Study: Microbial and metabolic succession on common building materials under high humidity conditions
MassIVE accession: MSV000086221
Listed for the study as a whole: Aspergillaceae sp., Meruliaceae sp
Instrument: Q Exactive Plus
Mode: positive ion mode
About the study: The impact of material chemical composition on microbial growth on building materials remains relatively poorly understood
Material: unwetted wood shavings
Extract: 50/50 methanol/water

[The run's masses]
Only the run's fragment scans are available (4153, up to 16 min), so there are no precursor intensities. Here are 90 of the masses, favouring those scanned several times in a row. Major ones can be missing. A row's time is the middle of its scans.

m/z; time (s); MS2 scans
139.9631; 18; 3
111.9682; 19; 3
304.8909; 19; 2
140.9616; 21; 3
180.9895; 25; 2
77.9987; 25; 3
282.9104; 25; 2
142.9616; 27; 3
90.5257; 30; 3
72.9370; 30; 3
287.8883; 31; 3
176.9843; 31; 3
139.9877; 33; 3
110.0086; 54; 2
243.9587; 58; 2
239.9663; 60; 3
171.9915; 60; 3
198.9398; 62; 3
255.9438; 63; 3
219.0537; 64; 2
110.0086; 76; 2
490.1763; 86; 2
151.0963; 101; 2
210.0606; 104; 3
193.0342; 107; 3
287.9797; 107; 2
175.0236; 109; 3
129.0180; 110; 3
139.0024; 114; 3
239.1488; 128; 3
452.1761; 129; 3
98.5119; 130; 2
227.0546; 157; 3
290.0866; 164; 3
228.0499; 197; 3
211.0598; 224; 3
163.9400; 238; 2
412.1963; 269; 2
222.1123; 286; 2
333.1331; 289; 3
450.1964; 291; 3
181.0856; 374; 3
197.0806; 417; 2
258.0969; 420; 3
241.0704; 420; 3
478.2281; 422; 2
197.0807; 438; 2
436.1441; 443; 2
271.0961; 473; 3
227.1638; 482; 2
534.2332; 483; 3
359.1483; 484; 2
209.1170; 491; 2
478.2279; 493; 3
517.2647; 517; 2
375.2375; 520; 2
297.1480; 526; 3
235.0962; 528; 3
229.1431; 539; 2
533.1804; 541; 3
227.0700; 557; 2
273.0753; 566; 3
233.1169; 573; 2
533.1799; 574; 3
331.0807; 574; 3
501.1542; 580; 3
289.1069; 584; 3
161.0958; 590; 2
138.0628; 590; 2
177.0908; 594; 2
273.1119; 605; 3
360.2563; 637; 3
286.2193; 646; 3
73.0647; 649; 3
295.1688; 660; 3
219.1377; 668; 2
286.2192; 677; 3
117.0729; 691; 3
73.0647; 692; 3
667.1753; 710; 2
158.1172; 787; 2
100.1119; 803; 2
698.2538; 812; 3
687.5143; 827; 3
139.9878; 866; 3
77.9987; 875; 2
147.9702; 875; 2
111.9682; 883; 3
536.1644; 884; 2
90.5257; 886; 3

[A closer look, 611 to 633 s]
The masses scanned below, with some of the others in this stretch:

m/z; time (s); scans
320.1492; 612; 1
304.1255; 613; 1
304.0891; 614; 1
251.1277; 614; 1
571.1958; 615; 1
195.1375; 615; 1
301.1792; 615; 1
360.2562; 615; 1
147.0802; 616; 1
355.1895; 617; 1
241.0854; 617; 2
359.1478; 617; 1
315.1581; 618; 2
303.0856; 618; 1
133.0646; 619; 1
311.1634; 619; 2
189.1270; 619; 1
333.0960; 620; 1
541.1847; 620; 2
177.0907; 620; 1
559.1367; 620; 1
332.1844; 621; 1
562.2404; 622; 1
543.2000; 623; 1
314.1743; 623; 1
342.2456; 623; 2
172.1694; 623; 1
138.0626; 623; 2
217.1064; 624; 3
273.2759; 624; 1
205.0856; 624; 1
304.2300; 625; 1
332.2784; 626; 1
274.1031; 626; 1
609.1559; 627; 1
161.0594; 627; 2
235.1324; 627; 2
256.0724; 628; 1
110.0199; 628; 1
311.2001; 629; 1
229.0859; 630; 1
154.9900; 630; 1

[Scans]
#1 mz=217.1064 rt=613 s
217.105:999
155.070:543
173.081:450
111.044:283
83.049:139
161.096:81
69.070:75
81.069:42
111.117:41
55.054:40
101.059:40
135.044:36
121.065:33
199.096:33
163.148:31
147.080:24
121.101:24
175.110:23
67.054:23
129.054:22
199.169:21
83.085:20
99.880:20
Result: By mass alone: 155.070 C8H11O3+, 111.117 C8H15+, 83.049 C5H7O+, 81.069 C6H9+, 69.070 C5H9+. Candidate ion formulas, none certain: C10H17O5+, score 0.80. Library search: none.

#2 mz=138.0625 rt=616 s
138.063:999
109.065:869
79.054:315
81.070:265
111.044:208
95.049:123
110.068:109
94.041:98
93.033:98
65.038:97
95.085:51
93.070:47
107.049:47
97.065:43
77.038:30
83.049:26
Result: No confident formula. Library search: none.

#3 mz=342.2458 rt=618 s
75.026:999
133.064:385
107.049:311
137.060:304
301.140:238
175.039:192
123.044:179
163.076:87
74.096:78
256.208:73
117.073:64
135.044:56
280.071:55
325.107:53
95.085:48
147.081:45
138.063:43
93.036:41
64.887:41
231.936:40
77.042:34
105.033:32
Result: Ion formula probably C19H36NO2S+. A better scan would help confirm this. (p = 0.82)

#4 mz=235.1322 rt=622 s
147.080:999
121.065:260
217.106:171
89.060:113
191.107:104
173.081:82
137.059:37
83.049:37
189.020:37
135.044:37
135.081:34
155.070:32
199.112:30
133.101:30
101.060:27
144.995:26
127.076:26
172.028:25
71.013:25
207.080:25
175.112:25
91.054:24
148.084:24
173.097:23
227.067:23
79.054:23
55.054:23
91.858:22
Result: Peaks explained: 191.107 C12H15O2+, 147.080 C10H11O+, 121.065 C8H9O+. Ion C14H19O3+, likely [M+H]+ of C14H18O3; structure open. (p = 0.74)

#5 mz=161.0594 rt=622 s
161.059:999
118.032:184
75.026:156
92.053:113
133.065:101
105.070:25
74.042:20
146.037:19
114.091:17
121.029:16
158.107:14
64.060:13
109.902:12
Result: Precursor loses CO to 133.065. The ion is C10H9O2+. A better scan would help confirm this.

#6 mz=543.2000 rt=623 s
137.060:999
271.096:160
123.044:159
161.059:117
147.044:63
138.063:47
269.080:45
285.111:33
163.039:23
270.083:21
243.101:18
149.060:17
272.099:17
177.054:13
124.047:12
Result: The ion is C32H31O8+. (p = 0.98) Class: Isoflavonoids.

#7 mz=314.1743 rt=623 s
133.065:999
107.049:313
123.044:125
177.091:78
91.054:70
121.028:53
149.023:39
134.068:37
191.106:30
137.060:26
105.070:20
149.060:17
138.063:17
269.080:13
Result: The ion is C19H24NO3+. (p = 0.97)

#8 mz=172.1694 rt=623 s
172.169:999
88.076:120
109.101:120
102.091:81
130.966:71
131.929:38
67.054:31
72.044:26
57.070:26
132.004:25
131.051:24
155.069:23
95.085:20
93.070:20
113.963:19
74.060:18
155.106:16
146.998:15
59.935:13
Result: Assigned product ions: 109.101 C8H13+, 88.076 C4H10NO+. Ion C10H22NO+, likely [M+H]+ of C10H21NO; structure open. (p = 0.95).
Structure candidates for C10H21NO [M+H]+, most likely first:
- 23% Decanamide, CCCCCCCCCC(N)=O
- 77% none of these

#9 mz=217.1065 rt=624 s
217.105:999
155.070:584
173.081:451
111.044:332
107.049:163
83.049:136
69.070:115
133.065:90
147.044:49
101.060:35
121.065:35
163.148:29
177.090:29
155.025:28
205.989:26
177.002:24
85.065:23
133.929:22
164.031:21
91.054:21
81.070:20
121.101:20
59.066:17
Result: By mass alone: 111.044 C6H7O2+, 101.060 C5H9O2+, 83.049 C5H7O+, 69.070 C5H9+. Candidate ion formulas, none certain: C10H17O5+, score 0.70. The first would be C10H16O5 as [M+H]+. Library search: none.

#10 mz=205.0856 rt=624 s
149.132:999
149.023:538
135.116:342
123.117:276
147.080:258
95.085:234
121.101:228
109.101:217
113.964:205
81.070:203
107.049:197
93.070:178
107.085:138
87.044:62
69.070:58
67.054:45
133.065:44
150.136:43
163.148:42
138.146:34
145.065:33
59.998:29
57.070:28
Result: Precursor loses C4H8 to 149.023. The ion is C12H13O3+.

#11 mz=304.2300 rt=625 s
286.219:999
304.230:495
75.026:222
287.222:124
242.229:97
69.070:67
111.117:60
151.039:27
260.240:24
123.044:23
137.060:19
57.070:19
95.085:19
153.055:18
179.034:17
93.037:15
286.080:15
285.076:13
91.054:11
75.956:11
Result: Precursor loses H2O to 286.219. By mass alone: 111.117 C8H15+, 69.070 C5H9+. Candidate ion formulas, none certain: C16H34NO2S+, score 0.49. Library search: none.

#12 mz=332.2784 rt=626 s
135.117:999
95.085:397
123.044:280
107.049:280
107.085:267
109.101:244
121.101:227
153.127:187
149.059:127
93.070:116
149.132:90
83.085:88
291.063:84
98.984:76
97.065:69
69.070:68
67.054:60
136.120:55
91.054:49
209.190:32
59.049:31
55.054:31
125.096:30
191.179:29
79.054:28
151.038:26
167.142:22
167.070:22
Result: Peaks explained: 135.117 C10H15+, 123.044 C7H7O2+, 95.085 C7H11+. Ion C18H38NO4+, likely [M+NH4]+ of C18H34O4; structure open. (p = 0.85).
Structure candidates for C18H34O4 [M+NH4]+, most likely first:
- 29% CC(C)CC(C)(C#CC(C)(CC(C)C)OCCO)OCCO
- 71% none of these

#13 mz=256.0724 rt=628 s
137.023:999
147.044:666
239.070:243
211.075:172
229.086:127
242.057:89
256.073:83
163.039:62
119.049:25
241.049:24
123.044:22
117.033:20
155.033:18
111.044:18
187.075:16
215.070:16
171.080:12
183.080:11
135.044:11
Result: Likely calcium adduct ion: CaC9H16N2O4+. (p = 0.76)

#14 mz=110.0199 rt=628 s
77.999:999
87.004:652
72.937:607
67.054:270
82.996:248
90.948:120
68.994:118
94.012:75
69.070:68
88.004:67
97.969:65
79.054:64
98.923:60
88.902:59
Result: No confident formula. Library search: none.

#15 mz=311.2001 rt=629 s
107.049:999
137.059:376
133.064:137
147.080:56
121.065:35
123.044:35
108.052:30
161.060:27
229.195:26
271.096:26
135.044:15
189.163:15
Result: The ion is C21H27O2+. (p = 1.00)

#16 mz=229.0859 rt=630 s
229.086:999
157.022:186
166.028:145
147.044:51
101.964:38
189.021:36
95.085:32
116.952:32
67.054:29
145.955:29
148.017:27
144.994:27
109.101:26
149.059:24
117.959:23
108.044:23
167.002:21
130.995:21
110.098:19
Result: The ion is C14H13O3+. A better scan would help confirm this.

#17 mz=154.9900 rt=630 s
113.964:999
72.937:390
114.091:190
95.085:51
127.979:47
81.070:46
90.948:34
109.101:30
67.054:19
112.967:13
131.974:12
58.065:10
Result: Likely iron adduct ion: FeC4H7N2O+. (p = 0.96)

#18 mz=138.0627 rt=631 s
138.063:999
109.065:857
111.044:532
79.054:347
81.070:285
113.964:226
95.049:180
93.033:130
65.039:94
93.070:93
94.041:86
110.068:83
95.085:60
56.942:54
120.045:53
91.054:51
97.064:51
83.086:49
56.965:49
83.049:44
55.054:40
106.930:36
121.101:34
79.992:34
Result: Ion formula probably C8H9O2+. What was isolated is the M+1 isotope of that ion. (p = 0.88)

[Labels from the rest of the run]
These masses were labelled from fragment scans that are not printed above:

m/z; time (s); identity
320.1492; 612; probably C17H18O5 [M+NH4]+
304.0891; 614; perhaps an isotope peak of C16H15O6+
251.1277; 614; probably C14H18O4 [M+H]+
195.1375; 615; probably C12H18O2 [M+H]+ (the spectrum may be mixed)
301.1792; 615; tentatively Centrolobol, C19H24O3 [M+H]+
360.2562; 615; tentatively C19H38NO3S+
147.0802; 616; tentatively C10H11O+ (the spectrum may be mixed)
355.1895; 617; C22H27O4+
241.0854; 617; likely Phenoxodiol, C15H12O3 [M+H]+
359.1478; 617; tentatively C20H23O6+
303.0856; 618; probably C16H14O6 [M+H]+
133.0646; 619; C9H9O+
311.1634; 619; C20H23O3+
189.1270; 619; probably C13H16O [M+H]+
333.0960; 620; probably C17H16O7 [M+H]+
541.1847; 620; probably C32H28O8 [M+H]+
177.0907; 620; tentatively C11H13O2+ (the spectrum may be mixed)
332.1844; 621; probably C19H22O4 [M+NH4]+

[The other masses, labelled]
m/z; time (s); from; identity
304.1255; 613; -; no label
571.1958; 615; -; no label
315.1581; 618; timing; probably [M+H]+ of the molecule that gives 332.1844 (C19H22O4)
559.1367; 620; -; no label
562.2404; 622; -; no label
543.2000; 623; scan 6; C32H31O8+
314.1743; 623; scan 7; C19H24NO3+
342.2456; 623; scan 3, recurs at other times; tentatively C19H36NO2S+ (perhaps background, or a peak's tail)
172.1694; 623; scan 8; probably C10H21NO [M+H]+
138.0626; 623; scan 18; perhaps an isotope peak of C8H9O2+
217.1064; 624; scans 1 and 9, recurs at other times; no label (perhaps background, or a peak's tail)
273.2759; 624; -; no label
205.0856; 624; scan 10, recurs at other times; probably C12H13O3+ (perhaps background, or a peak's tail)
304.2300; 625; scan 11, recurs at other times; no label (perhaps background, or a peak's tail)
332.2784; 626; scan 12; probably C18H34O4 [M+NH4]+
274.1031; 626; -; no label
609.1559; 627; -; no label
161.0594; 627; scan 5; probably C10H9O2+
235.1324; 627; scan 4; probably C14H18O3 [M+H]+
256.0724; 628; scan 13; probably a calcium adduct ion
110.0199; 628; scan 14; no label
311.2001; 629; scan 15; C21H27O2+
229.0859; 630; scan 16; probably C14H13O3+
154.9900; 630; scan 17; probably an iron adduct ion

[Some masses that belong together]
- At 621 s, 2 masses probably come from one molecule, C19H22O4: 332.1844 [M+NH4]+ and 315.1581 [M+H]+.